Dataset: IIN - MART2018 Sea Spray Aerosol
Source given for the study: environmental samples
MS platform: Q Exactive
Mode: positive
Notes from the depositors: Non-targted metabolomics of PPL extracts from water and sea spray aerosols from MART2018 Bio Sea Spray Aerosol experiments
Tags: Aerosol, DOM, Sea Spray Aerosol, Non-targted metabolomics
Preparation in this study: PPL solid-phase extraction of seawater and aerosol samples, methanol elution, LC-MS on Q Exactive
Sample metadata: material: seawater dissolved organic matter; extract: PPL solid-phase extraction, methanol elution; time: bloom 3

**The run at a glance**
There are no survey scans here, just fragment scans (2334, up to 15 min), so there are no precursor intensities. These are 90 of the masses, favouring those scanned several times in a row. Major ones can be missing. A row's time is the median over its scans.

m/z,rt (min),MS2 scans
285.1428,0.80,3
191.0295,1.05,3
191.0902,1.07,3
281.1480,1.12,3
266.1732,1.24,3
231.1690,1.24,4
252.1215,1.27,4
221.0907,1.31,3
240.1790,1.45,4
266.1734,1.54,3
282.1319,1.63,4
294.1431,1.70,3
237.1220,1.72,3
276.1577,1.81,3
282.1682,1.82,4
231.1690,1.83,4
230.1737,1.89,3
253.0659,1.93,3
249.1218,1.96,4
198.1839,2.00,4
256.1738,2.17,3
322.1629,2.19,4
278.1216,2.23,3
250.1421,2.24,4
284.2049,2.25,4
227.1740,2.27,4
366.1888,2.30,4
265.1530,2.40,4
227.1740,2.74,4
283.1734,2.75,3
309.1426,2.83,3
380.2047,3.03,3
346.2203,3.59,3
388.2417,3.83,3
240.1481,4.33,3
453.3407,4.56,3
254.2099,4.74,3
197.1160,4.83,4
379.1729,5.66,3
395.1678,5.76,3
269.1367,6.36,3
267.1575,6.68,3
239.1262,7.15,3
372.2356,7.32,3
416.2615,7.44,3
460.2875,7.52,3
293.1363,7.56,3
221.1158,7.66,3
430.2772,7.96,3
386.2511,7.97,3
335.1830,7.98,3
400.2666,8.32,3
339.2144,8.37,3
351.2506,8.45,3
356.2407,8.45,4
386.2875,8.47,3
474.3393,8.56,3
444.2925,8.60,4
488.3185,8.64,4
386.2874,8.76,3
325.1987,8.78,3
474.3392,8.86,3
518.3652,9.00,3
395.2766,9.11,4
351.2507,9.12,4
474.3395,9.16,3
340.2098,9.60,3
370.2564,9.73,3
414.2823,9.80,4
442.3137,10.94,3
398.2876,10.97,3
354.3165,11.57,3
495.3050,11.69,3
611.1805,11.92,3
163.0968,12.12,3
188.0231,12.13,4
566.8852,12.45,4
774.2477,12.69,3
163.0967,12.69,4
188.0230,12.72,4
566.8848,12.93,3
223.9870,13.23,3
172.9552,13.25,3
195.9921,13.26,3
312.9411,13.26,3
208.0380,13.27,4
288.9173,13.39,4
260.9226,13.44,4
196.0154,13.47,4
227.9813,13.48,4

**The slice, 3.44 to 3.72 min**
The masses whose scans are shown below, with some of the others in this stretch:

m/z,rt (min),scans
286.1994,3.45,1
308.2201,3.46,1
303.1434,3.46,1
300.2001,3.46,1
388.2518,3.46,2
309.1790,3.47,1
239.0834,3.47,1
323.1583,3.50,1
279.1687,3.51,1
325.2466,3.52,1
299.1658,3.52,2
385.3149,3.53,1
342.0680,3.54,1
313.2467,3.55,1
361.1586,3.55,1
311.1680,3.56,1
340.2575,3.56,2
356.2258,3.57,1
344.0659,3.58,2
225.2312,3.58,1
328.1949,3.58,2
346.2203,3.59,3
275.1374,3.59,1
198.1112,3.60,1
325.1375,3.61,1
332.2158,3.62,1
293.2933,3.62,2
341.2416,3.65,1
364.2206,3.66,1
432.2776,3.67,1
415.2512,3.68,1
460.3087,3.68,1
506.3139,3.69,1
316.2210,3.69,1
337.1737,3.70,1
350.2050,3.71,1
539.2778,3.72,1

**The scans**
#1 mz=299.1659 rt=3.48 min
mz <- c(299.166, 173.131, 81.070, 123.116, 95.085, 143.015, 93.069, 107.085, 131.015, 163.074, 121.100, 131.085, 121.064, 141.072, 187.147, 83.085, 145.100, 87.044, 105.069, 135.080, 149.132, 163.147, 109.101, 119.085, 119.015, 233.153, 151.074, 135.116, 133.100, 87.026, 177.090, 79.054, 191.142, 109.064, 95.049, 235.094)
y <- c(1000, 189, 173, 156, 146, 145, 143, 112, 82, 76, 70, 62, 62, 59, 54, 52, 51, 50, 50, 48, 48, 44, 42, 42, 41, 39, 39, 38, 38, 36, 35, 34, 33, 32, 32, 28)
Tentative composition C16H27O3S+. A better scan would help confirm this. Confidence 0.74.
Peak formulas, by exact mass:
299.166 = C16H27O3S+ precursor
233.153 = C15H21O2+
191.142 = C13H19O+
187.147 = C14H19+
177.090 = C11H13O2+
173.131 = C13H17+
163.147 = C12H19+
163.074 = C10H11O2+
151.074 = C9H11O2+
149.132 = C11H17+
145.100 = C11H13+
143.015 = C6H7O2S+
141.072 = C8H13S+
135.116 = C10H15+
135.080 = C9H11O+
133.100 = C10H13+
131.085 = C10H11+
131.015 = C5H7O2S+
123.116 = C9H15+
121.100 = C9H13+
121.064 = C8H9O+
119.085 = C9H11+
119.015 = C4H7O2S+
109.101 = C8H13+
109.064 = C7H9O+
107.085 = C8H11+
105.069 = C8H9+
95.085 = C7H11+
95.049 = C6H7O+
93.069 = C7H9+
87.044 = C4H7O2+
87.026 = C4H7S+
83.085 = C6H11+
81.070 = C6H9+
79.054 = C6H7+

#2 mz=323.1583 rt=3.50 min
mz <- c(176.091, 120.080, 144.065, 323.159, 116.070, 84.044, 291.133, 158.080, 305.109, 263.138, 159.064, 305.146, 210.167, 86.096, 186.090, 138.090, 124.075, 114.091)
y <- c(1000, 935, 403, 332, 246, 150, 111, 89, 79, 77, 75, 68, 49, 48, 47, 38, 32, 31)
Likely COC(=O)CCC(NC(=O)C(N)Cc1ccccc1)C(=O)OC or a close isomer (C16H22N2O5, [M+H]+). Confidence 0.72. Likely class: Carboxylic acids and derivatives.
Peak formulas, by exact mass:
323.159 = C16H23N2O5+ precursor
291.133 = C15H19N2O4+
263.138 = C14H19N2O3+
186.090 = C12H12NO+
176.091 = C7H14NO4+
159.064 = C7H11O4+
158.080 = C7H12NO3+
144.065 = C6H10NO3+
120.080 = C8H10N+
116.070 = C5H10NO2+
86.096 = C5H12N+
84.044 = C4H6NO+

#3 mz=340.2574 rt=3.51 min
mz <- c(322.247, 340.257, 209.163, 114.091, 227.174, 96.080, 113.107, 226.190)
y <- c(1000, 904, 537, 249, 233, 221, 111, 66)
Ion formula C18H34N3O3+; adduct and structure open. Confidence 0.99. Likely class: Lactams.
Peak formulas, by exact mass:
340.257 = C18H34N3O3+ precursor
322.247 = C18H32N3O2+
227.174 = C12H23N2O2+
226.190 = C12H24N3O+
209.163 = C12H21N2O+
114.091 = C6H12NO+
113.107 = C6H13N2+
96.080 = C6H10N+

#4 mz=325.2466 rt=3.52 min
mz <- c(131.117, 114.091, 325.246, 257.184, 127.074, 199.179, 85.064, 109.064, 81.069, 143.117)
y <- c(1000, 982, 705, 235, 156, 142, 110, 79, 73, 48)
Ion C18H33N2O3+, likely [M+H]+ of C18H32N2O3; structure open. Confidence 0.85.
Peak formulas, by exact mass:
325.246 = C18H33N2O3+ precursor
257.184 = C13H25N2O3+
199.179 = C11H23N2O+
143.117 = C7H15N2O+
131.117 = C6H15N2O+
127.074 = C7H11O2+
114.091 = C6H12NO+
109.064 = C7H9O+
85.064 = C5H9O+
81.069 = C6H9+

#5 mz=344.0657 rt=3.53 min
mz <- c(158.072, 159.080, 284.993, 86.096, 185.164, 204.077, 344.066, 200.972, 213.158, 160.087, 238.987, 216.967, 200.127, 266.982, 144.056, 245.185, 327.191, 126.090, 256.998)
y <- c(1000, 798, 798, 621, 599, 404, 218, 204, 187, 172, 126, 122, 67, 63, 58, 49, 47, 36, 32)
Probably not a sample metabolite as such: calcium adduct ion, CaC9H22NO8S+. Confidence 0.66.

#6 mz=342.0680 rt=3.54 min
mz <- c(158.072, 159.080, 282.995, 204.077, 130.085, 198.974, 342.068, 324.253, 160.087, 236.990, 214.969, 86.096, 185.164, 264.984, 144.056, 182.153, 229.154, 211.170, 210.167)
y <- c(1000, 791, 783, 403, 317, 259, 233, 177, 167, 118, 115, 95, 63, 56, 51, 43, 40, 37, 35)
Tentative composition C15H21BrNO3+. Confidence 0.65.
Peak formulas, by exact mass:
342.068 = C15H21BrNO3+ precursor
282.995 = C12H12BrO3+
264.984 = C12H10BrO2+
236.990 = C11H10BrO+
214.969 = C8H8BrO2+
204.077 = C12H12O3+•
198.974 = C8H8BrO+
182.153 = C11H20NO+
160.087 = C11H12O+•
159.080 = C11H11O+
158.072 = C11H10O+•
130.085 = C6H12NO2+
86.096 = C5H12N+

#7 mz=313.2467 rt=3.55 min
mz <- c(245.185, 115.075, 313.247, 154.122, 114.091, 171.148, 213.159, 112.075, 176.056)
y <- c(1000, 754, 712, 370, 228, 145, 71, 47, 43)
Ion formula C17H33N2O3+; adduct and structure open. Confidence 0.99.
Peak formulas, by exact mass:
313.247 = C17H33N2O3+ precursor
245.185 = C12H25N2O3+
213.159 = C11H21N2O2+
171.148 = C9H19N2O+
154.122 = C9H16NO+
115.075 = C6H11O2+
114.091 = C6H12NO+
112.075 = C6H10NO+

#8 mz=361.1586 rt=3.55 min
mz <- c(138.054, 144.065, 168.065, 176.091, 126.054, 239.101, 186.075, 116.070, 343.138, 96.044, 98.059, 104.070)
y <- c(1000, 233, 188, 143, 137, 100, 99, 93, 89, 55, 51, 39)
Tentative composition C15H25N2O8+. Confidence 0.62.
Peak formulas, by exact mass:
239.101 = C11H15N2O4+
186.075 = C8H12NO4+
176.091 = C7H14NO4+
168.065 = C8H10NO3+
144.065 = C6H10NO3+
138.054 = C7H8NO2+
126.054 = C6H8NO2+
116.070 = C5H10NO2+
98.059 = C5H8NO+
96.044 = C5H6NO+
Candidates, with the chance of each:
COC(=O)C(C)NC(=O)C(C)OC1C(O)C2COC(O2)C1NC(C)=O as [M+H]+ (in silico) (0.09)
COC(=O)C(C)NC(=O)C(C)OC1C(O)C(CO)OC(O)C1NC(C)=O as [M+H-H2O]+ (in silico) (0.04)
other (0.87)

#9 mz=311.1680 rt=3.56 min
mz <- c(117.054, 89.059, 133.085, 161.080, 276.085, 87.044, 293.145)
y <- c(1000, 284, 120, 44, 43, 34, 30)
Ion formula C13H27O8+; adduct and structure open. Confidence 1.00.
Peak formulas, by exact mass:
161.080 = C7H13O4+
133.085 = C6H13O3+
117.054 = C5H9O3+
89.059 = C4H9O2+

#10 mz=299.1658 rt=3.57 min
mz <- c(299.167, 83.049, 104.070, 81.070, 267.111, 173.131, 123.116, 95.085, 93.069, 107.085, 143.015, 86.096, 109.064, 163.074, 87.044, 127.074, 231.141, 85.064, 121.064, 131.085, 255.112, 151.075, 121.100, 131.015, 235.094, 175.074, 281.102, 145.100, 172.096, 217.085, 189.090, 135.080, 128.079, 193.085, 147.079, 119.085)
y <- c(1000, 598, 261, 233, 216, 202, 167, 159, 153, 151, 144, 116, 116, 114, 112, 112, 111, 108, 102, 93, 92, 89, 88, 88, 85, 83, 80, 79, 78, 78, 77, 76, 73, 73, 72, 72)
By mass alone: 151.075 C9H11O2+, 135.080 C9H11O+, 127.074 C7H11O2+, 123.116 C9H15+, 121.100 C9H13+, 121.064 C8H9O+, 119.085 C9H11+, 109.064 C7H9O+, 107.085 C8H11+, 95.085 C7H11+, 93.069 C7H9+, 87.044 C4H7O2+, 86.096 C5H12N+, 85.064 C5H9O+, 83.049 C5H7O+, 81.070 C6H9+. Commonly read as 86.096 (leucine or isoleucine immonium), though other structures fit.

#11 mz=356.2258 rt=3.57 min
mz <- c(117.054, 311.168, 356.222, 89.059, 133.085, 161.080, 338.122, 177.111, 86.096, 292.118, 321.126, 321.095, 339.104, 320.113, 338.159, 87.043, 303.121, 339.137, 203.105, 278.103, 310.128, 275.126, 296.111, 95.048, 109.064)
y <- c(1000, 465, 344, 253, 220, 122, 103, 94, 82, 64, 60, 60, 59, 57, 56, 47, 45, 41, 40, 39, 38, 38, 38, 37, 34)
Ion C15H34NO8+, likely [M+NH4]+ of C15H30O8; structure open. Confidence 0.95.
Peak formulas, by exact mass:
356.222 = C15H34NO8+ precursor
311.168 = C13H27O8+
177.111 = C8H17O4+
161.080 = C7H13O4+
133.085 = C6H13O3+
117.054 = C5H9O3+
89.059 = C4H9O2+
87.043 = C4H7O2+

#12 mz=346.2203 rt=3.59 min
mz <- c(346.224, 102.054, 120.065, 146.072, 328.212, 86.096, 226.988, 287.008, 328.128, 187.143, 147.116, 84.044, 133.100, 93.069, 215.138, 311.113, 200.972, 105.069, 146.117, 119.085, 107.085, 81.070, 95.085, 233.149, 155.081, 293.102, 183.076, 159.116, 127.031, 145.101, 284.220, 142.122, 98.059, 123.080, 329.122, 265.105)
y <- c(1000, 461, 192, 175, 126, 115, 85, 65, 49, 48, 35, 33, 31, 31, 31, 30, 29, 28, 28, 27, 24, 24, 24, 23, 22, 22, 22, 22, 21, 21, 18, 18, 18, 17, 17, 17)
Ranked ion formulas (unconfirmed): C17H32NO6+ 0.89. The first would be C17H31NO6 as [M+H]+. Assuming C17H32NO6+: assigned ions: 159.116 C12H15+, 147.116 C11H15+, 146.117 C7H16NO2+, 145.101 C11H13+, 133.100 C10H13+, 120.065 C4H10NO3+, 119.085 C9H11+, 107.085 C8H11+, 105.069 C8H9+, 102.054 C4H8NO2+, 95.085 C7H11+, 93.069 C7H9+, 86.096 C5H12N+, 84.044 C4H6NO+, 81.070 C6H9+.

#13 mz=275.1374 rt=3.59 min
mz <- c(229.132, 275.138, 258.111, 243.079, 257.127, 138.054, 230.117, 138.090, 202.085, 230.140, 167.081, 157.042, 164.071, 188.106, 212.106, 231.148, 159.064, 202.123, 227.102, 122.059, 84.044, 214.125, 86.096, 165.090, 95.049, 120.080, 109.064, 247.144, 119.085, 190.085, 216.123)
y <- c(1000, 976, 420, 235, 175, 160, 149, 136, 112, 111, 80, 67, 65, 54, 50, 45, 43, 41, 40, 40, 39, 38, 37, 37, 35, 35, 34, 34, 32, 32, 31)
Ion formula C15H19N2O3+; adduct and structure open. Confidence 0.98.
Peak formulas, by exact mass:
275.138 = C15H19N2O3+ precursor
258.111 = C15H16NO3+
257.127 = C15H17N2O2+
231.148 = C14H19N2O+
230.140 = C14H18N2O+•
230.117 = C14H16NO2+
229.132 = C14H17N2O+
212.106 = C14H14NO+
202.085 = C12H12NO2+
188.106 = C12H14NO+
167.081 = C8H11N2O2+
138.090 = C8H12NO+
138.054 = C7H8NO2+

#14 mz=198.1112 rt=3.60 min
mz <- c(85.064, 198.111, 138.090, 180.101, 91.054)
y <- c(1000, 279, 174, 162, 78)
Ion formula C10H16NO3+; adduct and structure open. Confidence 1.00.
Peak formulas, by exact mass:
198.111 = C10H16NO3+ precursor
180.101 = C10H14NO2+
138.090 = C8H12NO+
91.054 = C7H7+
85.064 = C5H9O+

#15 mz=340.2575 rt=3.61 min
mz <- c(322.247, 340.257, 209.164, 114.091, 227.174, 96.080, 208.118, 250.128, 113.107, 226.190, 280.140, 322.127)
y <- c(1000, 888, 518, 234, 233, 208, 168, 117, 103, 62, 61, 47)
Likely O=C1CCCCCNC(=O)CCCCCNC(=O)CCCCCN1 (C18H33N3O3, [M+H]+). Confidence 0.71.
Peak formulas, by exact mass:
340.257 = C18H34N3O3+ precursor
322.247 = C18H32N3O2+
227.174 = C12H23N2O2+
226.190 = C12H24N3O+
209.164 = C12H21N2O+
114.091 = C6H12NO+
113.107 = C6H13N2+
96.080 = C6H10N+
Candidates for C18H33N3O3 [M+H]+, with the chance of each:
O=C1CCCCCNC(=O)CCCCCNC(=O)CCCCCN1 (0.71)
other (0.29)

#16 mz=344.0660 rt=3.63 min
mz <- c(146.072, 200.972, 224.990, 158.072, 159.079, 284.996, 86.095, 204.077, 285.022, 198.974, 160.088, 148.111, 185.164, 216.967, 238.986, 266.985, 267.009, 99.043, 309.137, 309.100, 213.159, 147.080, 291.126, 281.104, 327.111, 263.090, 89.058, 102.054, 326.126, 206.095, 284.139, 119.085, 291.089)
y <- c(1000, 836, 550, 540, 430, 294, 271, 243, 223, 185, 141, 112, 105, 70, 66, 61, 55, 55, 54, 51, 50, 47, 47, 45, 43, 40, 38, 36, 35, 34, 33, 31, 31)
By mass alone: 99.043 C5H7O2+.

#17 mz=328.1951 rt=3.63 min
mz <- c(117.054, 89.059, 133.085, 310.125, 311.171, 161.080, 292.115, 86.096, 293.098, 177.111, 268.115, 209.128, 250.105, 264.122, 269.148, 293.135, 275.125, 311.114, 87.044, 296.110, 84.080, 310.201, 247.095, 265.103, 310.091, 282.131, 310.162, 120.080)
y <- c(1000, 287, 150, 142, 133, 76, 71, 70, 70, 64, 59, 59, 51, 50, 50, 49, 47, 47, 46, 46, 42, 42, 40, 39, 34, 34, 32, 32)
[M+NH4]+ of C13H26O8; a weak lead is COC(=O)COCCOCCOCCOCCOCCO or something close to it. Confidence 0.52.
Peak formulas, by exact mass:
177.111 = C8H17O4+
161.080 = C7H13O4+
133.085 = C6H13O3+
117.054 = C5H9O3+
89.059 = C4H9O2+
87.044 = C4H7O2+
Candidates for C13H26O8 [M+NH4]+, with the chance of each:
COC(=O)COCCOCCOCCOCCOCCO (0.24)
other (0.76)

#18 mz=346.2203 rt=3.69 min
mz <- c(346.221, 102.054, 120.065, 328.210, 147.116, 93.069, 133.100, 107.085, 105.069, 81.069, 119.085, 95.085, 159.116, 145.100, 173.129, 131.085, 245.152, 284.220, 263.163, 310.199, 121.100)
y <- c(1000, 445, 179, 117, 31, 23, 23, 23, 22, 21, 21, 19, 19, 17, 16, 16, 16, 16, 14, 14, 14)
Ion C17H32NO6+, likely [M+H]+ of C17H31NO6; structure open. Confidence 0.75.
Peak formulas, by exact mass:
346.221 = C17H32NO6+ precursor
328.210 = C17H30NO5+
159.116 = C12H15+
147.116 = C11H15+
133.100 = C10H13+
120.065 = C4H10NO3+
119.085 = C9H11+
107.085 = C8H11+
105.069 = C8H9+
102.054 = C4H8NO2+
95.085 = C7H11+
93.069 = C7H9+
81.069 = C6H9+

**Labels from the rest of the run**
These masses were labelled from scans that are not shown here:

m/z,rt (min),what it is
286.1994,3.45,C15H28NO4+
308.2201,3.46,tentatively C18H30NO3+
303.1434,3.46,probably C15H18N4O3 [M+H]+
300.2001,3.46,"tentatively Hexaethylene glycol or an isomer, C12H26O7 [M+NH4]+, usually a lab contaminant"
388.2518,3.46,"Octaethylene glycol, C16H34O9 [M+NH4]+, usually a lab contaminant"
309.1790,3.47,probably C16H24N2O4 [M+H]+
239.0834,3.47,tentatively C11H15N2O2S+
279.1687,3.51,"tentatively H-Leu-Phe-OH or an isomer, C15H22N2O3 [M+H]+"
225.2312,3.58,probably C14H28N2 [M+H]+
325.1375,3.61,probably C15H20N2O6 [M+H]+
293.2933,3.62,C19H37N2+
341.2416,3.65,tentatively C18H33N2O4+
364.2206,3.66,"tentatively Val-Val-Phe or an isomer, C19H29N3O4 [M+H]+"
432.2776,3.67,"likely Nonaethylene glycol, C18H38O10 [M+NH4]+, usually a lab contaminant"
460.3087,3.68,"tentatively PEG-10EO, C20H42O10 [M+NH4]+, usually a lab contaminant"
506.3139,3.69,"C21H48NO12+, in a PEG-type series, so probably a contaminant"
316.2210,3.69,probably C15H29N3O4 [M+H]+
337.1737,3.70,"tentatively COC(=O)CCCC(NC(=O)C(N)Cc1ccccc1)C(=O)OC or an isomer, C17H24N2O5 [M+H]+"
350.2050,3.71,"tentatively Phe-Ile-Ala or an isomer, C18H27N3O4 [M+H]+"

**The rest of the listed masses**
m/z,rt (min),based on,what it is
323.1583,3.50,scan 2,"likely COC(=O)CCC(NC(=O)C(N)Cc1ccccc1)C(=O)OC or an isomer, C16H22N2O5 [M+H]+"
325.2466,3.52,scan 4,probably C18H32N2O3 [M+H]+
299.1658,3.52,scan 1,tentatively C16H27O3S+
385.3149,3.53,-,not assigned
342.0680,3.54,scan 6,tentatively C15H21BrNO3+
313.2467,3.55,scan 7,C17H33N2O3+
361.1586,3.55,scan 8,tentatively C15H25N2O8+
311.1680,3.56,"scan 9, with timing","probably [M+H]+ of the molecule that gives 328.1949 (tentatively COC(=O)COCCOCCOCCOCCOCCO or an isomer), usually a lab contaminant"
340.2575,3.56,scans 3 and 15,"likely O=C1CCCCCNC(=O)CCCCCNC(=O)CCCCCN1, C18H33N3O3 [M+H]+, usually a lab contaminant"
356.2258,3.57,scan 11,probably C15H30O8 [M+NH4]+
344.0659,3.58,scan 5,probably a calcium adduct ion
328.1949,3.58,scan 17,"tentatively COC(=O)COCCOCCOCCOCCOCCO or an isomer, C13H26O8 [M+NH4]+, usually a lab contaminant"
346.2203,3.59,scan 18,probably C17H31NO6 [M+H]+
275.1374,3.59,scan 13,C15H19N2O3+
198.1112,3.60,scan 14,C10H16NO3+
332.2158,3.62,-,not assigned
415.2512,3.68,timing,"probably [M+H]+ of the molecule that gives 432.2776 (likely Nonaethylene glycol), usually a lab contaminant"
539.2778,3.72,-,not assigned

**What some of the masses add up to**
- At 3.58 min, 2 masses probably come from one molecule, tentatively COC(=O)COCCOCCOCCOCCOCCO or an isomer (C13H26O8), usually a lab contaminant: 328.1949 [M+NH4]+ and 311.1680 [M+H]+.
- At 3.67 min, 2 masses probably come from one molecule, likely Nonaethylene glycol (C18H38O10), usually a lab contaminant: 432.2776 [M+NH4]+ and 415.2512 [M+H]+.